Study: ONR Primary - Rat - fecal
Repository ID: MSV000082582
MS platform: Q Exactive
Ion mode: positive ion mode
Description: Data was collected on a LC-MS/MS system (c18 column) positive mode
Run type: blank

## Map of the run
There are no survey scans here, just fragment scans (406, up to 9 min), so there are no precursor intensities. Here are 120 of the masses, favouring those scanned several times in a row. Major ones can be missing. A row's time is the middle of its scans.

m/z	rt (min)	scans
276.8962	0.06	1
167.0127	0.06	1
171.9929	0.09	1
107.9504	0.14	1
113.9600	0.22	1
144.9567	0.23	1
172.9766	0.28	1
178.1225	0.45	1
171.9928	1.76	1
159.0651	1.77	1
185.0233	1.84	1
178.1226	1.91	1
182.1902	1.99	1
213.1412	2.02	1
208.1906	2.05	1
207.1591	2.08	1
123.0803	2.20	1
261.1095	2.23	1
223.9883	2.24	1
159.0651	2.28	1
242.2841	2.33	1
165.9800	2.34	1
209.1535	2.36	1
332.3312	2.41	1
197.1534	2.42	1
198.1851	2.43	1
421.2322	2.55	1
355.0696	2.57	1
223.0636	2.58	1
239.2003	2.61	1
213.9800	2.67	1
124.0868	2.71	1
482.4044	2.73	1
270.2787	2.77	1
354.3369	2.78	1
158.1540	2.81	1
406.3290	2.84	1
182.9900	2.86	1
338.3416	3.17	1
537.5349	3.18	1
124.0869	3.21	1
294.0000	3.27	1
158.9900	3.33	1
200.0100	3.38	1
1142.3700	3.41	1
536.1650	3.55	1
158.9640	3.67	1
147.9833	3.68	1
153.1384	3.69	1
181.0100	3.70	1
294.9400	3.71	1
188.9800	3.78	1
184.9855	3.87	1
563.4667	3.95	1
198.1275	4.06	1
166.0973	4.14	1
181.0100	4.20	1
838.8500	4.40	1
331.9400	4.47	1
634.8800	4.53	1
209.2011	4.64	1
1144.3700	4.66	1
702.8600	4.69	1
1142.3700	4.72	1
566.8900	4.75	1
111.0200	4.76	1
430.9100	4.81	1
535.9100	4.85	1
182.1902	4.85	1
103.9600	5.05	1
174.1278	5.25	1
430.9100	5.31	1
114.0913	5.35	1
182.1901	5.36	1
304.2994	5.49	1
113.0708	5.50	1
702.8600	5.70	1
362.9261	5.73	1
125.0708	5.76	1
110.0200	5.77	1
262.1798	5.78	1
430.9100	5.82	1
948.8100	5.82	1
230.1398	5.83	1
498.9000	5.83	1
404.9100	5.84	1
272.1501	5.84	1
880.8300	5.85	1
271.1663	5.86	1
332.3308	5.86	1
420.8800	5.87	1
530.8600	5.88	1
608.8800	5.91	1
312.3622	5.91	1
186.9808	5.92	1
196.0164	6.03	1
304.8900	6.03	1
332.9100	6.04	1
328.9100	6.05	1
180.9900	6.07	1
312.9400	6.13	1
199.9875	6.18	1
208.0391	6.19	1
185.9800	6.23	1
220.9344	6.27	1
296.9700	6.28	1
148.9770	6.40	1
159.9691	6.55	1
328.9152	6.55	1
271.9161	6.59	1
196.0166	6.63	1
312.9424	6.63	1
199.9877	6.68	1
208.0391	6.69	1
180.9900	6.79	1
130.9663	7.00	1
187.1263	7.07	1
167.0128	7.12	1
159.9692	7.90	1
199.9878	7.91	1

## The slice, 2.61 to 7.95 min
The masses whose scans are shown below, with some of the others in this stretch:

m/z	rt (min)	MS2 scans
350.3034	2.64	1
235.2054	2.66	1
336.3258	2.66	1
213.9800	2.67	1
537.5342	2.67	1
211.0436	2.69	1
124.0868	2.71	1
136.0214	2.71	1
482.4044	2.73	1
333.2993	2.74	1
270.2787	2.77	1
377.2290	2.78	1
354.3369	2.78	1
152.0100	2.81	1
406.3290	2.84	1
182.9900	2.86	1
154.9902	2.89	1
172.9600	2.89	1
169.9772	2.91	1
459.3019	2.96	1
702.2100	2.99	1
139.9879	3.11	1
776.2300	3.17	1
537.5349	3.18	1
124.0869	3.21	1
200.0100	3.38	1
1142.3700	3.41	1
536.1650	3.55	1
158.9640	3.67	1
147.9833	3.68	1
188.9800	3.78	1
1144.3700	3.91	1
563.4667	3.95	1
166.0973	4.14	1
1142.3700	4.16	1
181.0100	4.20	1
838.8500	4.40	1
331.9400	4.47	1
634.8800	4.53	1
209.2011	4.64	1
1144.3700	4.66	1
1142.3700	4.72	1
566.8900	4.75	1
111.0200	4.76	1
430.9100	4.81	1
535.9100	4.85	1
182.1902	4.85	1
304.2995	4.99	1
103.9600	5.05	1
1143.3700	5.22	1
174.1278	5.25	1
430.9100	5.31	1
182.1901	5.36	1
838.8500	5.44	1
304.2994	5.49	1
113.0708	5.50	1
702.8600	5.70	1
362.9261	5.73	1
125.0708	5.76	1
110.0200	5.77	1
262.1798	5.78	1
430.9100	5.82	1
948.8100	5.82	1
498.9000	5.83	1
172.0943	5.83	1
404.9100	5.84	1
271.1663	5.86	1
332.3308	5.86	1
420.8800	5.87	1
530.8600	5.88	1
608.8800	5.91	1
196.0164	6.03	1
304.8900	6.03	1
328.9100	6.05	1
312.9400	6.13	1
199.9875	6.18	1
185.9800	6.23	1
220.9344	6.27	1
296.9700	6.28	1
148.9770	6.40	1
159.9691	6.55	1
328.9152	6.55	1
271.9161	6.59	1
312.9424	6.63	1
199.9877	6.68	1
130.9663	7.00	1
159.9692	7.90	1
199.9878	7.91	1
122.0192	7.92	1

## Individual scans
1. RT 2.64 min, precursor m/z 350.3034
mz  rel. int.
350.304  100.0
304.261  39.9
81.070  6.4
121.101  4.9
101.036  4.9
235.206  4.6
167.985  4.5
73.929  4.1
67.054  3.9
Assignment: Tentative composition C20H41NNaO2+.
Ranked candidates for C20H41NO2 [M+Na]+:
  NAE 18:0, CCCCCCCCCCCCCCCCCC(=O)NCCO (34%)
  something else (66%)
Peaks:
  67.054: C5H7+
  81.070: C6H9+
  121.101: C9H13+
  304.261: C18H35NNaO+ (loss of C2H6O)
  350.304: precursor

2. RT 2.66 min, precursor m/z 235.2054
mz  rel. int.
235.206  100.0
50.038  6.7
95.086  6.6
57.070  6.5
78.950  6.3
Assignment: Tentative composition C16H27O+.
Ranked candidates for C16H26O [M+H]+:
  CC1(C)CC23OC2CCC(C)(C)C32CCC1C2 (27%)
  CCC1(C)C2CC3C(C)CC4(O)CC1CC34C2 (4%)
  something else (69%)
Peaks:
  57.070: C4H9+
  95.086: C7H11+
  235.206: precursor

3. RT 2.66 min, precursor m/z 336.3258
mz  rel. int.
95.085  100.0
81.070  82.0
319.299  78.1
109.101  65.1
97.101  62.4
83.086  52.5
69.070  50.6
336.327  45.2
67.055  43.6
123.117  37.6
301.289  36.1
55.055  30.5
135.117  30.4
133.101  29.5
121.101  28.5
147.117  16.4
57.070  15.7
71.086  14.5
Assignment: Tentatively the lipid FA 22:2 amide (C22H41NO, [M+H]+).
Peaks:
  55.055: C4H7+
  57.070: C4H9+
  67.055: C5H7+
  69.070: C5H9+
  71.086: C5H11+
  81.070: C6H9+
  83.086: C6H11+
  95.085: C7H11+
  97.101: C7H13+
  109.101: C8H13+
  121.101: C9H13+
  123.117: C9H15+
  133.101: C10H13+
  135.117: C10H15+
  147.117: C11H15+
  301.289: C22H37+ (loss of H2O + NH3)
  319.299: C22H39O+ (loss of NH3)
  336.327: precursor

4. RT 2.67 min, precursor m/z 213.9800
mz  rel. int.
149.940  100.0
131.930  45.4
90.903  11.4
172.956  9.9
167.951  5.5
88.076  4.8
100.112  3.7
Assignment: Likely inorganic or metal-containing ion.

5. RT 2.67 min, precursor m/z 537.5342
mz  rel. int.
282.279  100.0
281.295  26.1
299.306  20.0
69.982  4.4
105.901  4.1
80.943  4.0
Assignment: [M+H]+ of C34H68N2O2; a weak lead is N-[2-(hexadecanoylamino)ethyl]hexadecanamide, CCCCCCCCCCCCCCCC(=O)NCCNC(=O)CCCCCCCCCCCCCCC or something close to it. Likely class: Fatty Acyls.
Ranked candidates for C34H68N2O2 [M+H]+:
  N-[2-(hexadecanoylamino)ethyl]hexadecanamide, CCCCCCCCCCCCCCCC(=O)NCCNC(=O)CCCCCCCCCCCCCCC (42%)
  2-hexyl-N-[2-(2-hexyldecanoylamino)ethyl]decanamide, CCCCCCCCC(CCCCCC)C(=O)NCCNC(=O)C(CCCCCC)CCCCCCCC (4%)
  something else (54%)
Peaks:
  281.295: C18H37N2+
  282.279: C18H36NO+
  299.306: C18H39N2O+

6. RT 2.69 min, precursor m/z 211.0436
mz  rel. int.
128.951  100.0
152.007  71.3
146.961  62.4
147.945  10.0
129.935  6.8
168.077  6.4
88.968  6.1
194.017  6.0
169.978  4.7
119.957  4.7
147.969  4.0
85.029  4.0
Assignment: Likely inorganic or metal-containing ion.

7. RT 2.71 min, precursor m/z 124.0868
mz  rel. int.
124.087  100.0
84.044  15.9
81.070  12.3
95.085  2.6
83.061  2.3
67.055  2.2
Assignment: Ion C6H10N3+, likely [M+H]+ of C6H9N3; structure open.

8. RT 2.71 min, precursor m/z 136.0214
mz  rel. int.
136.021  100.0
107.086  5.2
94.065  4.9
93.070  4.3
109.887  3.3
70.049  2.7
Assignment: Tentative composition C7H6NS+.

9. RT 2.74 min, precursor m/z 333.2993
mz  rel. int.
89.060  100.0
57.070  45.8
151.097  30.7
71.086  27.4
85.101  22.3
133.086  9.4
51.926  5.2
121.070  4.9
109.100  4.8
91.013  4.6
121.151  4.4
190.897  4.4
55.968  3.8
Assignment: [M+H]+ of C19H40O4; a weak lead is 2-[2-(2-tridecoxyethoxy)ethoxy]ethanol, CCCCCCCCCCCCCOCCOCCOCCO or something close to it. Likely class: Organooxygen compounds.
Peaks:
  57.070: C4H9+
  71.086: C5H11+
  85.101: C6H13+
  109.100: C8H13+
  151.097: C6H15O4+

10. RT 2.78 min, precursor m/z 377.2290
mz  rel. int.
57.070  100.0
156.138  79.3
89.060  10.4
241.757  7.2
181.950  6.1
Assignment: No formula scored well. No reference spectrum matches.

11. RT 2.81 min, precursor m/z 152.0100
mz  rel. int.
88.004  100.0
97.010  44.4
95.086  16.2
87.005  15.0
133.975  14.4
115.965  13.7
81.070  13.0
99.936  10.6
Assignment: No formula scored well. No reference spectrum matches.

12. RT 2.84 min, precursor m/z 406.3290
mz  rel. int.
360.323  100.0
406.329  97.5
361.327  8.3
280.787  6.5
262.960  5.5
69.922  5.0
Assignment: Tentative composition C23H45NNaO3+.
Ranked candidates for C23H45NO3 [M+Na]+:
  11-(dodecanoylamino)undecanoic acid, CCCCCCCCCCCC(=O)NCCCCCCCCCCC(=O)O (14%)
  Serinolamide A, CCCCCCCCCCCCCC=CCCC(=O)N(C)C(CO)COC (3%)
  something else (83%)
Peaks:
  360.323: C22H43NNaO+ (loss of CH2O2)
  406.329: precursor

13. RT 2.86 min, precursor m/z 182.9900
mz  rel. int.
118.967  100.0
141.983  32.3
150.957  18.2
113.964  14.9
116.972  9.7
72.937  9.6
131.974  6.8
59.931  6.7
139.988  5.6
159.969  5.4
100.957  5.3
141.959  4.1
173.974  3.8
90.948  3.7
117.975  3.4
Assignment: Likely inorganic or metal-containing ion.

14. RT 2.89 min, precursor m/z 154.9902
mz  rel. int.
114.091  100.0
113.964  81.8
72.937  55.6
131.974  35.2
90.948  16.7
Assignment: Probably not a sample metabolite as such: iron adduct ion, FeC4H7N2O+.

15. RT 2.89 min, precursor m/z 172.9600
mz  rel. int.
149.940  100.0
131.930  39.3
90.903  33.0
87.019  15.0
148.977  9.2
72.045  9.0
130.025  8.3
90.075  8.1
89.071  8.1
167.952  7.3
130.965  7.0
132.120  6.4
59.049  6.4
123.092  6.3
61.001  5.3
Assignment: Likely inorganic or metal-containing ion.

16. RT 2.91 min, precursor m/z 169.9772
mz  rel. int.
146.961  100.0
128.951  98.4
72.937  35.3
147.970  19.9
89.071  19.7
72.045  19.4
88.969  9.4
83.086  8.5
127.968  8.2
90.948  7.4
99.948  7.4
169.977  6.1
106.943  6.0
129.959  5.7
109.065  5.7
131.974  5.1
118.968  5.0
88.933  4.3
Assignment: Likely inorganic or metal-containing ion.

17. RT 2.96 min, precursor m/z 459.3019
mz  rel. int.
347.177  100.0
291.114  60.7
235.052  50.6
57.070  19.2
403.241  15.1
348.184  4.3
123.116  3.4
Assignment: Ion C28H44O3P+, likely [M+H]+ of C28H43O3P; structure open. Likely class: Benzene and substituted derivatives.
Ranked candidates for C28H43O3P [M+H]+:
  bis(2,4-ditert-butylphenyl) hydrogen phosphite, CC(C)(C)c1ccc(OP(O)Oc2ccc(C(C)(C)C)cc2C(C)(C)C)c(C(C)(C)C)c1 (49%)
  bis(3,5-ditert-butylphenyl) hydrogen phosphite, CC(C)(C)c1cc(OP(O)Oc2cc(C(C)(C)C)cc(C(C)(C)C)c2)cc(C(C)(C)C)c1 (3%)
  bis(3,4-ditert-butylphenyl) hydrogen phosphite, CC(C)(C)c1ccc(OP(O)Oc2ccc(C(C)(C)C)c(C(C)(C)C)c2)cc1C(C)(C)C (3%)
  something else (45%)
Peaks:
  57.070: C4H9+
  235.052: C12H12O3P+
  291.114: C16H20O3P+
  347.177: C20H28O3P+
  403.241: C24H36O3P+ (loss of C4H8)

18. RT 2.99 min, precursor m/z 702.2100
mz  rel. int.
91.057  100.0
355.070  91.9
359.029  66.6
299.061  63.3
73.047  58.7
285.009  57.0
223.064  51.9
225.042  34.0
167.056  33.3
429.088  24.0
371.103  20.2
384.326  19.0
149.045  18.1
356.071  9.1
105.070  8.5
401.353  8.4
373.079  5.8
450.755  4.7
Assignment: Likely siloxane background ion.

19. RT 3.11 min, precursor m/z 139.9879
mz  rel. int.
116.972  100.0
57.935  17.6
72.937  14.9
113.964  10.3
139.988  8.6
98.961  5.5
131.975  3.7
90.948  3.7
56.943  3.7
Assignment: Likely inorganic or metal-containing ion.

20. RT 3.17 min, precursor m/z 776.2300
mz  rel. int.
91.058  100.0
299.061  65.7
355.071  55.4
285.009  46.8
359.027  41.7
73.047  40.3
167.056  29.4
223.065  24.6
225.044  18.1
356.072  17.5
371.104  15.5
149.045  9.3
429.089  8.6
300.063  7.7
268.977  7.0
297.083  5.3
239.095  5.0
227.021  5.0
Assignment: Likely siloxane background ion.

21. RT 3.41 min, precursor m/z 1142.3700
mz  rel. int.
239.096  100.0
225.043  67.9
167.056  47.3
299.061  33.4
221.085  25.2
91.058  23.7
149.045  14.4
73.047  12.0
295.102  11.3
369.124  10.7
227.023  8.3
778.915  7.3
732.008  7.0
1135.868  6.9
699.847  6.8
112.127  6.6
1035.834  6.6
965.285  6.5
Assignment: Likely siloxane background ion.

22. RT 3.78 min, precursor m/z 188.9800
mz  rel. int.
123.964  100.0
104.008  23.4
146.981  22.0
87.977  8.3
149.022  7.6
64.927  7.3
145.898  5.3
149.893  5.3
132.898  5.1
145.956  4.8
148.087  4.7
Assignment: Likely inorganic or metal-containing ion.

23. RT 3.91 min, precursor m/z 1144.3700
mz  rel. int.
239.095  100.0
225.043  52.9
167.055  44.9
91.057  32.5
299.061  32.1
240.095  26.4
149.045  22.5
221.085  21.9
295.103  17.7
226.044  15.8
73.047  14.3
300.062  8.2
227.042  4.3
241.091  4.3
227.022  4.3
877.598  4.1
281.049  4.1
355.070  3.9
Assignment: Likely siloxane background ion.

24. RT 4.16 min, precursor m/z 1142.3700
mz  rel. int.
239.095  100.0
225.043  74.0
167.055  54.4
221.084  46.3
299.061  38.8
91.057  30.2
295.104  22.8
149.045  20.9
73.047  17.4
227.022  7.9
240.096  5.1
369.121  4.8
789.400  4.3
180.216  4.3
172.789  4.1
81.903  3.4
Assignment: Likely siloxane background ion.

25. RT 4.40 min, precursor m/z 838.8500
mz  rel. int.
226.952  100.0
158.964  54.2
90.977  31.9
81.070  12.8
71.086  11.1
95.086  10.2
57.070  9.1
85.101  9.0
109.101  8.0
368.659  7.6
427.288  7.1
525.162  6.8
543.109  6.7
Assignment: No formula scored well. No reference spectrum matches.

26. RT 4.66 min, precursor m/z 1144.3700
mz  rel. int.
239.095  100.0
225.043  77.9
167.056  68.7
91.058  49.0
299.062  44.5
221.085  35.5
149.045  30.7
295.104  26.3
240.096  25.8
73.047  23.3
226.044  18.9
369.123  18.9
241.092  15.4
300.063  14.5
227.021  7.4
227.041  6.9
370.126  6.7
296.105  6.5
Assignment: Likely siloxane background ion.

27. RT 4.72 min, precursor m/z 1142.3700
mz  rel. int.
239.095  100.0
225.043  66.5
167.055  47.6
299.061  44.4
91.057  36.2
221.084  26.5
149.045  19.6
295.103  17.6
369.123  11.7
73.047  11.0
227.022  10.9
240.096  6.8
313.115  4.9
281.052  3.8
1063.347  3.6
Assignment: Likely siloxane background ion.

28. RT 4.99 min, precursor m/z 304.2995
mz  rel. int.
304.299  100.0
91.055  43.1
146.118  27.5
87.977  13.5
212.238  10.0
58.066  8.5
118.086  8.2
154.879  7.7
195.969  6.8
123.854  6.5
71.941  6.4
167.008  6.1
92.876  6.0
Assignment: Ion formula C21H38N+; adduct and structure open.

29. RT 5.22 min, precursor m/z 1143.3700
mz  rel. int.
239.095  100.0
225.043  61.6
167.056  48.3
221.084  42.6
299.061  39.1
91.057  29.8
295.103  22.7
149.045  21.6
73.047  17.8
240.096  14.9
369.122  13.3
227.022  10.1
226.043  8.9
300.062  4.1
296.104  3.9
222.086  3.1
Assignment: Likely siloxane background ion.

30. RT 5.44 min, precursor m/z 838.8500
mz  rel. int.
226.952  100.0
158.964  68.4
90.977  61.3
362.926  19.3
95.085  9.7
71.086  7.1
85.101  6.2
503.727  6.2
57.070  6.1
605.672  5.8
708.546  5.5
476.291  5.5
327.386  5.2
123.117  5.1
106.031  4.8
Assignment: No formula scored well. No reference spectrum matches.

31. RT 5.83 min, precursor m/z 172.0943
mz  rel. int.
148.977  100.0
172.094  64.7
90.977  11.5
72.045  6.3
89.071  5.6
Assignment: No formula scored well. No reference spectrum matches.

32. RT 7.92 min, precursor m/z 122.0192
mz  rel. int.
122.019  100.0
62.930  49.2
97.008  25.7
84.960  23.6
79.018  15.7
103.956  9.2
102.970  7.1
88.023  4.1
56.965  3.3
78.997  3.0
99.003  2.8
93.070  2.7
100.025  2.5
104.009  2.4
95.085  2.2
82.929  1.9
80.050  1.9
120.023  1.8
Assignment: No formula scored well. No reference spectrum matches.

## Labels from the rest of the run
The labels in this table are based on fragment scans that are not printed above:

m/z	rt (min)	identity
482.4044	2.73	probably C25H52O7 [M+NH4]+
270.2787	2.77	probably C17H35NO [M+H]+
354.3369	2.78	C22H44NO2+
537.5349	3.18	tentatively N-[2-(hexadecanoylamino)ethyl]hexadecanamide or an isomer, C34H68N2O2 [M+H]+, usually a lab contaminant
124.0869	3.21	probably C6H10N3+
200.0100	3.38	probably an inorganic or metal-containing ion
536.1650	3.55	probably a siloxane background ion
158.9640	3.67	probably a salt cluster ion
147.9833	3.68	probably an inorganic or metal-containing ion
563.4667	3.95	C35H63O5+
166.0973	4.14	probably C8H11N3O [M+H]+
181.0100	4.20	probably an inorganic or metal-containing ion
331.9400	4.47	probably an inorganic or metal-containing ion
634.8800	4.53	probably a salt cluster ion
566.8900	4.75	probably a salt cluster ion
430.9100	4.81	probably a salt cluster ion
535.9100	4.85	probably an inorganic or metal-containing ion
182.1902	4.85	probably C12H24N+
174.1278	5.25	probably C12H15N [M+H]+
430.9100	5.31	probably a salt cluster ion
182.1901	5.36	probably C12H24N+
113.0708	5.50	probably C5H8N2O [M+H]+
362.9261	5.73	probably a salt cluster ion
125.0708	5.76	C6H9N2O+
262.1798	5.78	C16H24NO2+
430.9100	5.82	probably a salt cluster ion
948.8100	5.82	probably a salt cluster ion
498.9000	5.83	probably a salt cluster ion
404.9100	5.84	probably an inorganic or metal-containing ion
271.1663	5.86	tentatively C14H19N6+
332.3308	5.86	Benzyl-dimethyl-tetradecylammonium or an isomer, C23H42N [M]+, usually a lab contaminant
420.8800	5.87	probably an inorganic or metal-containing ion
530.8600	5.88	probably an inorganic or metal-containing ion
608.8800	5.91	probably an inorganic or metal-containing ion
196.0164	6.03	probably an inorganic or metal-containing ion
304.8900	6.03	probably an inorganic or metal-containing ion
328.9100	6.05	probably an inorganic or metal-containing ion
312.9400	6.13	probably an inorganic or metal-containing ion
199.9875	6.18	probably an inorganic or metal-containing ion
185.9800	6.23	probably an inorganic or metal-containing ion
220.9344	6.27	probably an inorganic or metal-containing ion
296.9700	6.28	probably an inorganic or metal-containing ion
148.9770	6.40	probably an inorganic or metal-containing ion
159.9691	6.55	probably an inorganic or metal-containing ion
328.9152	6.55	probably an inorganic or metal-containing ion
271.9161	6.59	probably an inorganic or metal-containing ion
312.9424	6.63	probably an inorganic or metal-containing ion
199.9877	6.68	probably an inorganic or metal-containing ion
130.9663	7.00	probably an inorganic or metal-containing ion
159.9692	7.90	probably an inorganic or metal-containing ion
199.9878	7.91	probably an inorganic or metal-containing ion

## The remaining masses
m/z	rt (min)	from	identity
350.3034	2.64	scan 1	tentatively C20H41NNaO2+
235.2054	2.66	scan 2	tentatively C16H27O+
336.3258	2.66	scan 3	tentatively FA 22:2 amide, C22H41NO [M+H]+, usually a lab contaminant
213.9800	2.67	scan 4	probably an inorganic or metal-containing ion
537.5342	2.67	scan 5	tentatively N-[2-(hexadecanoylamino)ethyl]hexadecanamide or an isomer, C34H68N2O2 [M+H]+, usually a lab contaminant
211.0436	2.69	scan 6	probably an inorganic or metal-containing ion
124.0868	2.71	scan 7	probably C6H9N3 [M+H]+
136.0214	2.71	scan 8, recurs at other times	tentatively C7H6NS+ (perhaps background, or a peak's tail)
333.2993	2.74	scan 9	tentatively 2-[2-(2-tridecoxyethoxy)ethoxy]ethanol or an isomer, C19H40O4 [M+H]+, usually a lab contaminant
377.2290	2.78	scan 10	unassigned
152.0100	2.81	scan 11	unassigned
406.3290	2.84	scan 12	tentatively C23H45NNaO3+
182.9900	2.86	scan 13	probably an inorganic or metal-containing ion
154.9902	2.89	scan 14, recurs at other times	probably an iron adduct ion (perhaps background, or a peak's tail)
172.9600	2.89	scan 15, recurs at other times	probably an inorganic or metal-containing ion (perhaps background, or a peak's tail)
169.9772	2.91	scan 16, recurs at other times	probably an inorganic or metal-containing ion (perhaps background, or a peak's tail)
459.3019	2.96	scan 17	probably C28H43O3P [M+H]+
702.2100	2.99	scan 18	probably a siloxane background ion
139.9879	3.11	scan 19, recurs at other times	probably an inorganic or metal-containing ion (perhaps background, or a peak's tail)
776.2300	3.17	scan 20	probably a siloxane background ion
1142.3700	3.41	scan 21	probably a siloxane background ion
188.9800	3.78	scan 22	probably an inorganic or metal-containing ion
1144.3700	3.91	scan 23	probably a siloxane background ion
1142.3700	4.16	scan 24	probably a siloxane background ion
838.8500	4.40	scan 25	unassigned
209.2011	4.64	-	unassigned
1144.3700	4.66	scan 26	probably a siloxane background ion
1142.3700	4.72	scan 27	probably a siloxane background ion
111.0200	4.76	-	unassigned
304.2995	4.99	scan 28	probably C21H38N+
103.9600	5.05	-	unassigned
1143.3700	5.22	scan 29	probably a siloxane background ion
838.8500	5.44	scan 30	unassigned
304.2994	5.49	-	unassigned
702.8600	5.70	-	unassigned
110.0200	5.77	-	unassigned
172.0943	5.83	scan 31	unassigned
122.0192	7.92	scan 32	unassigned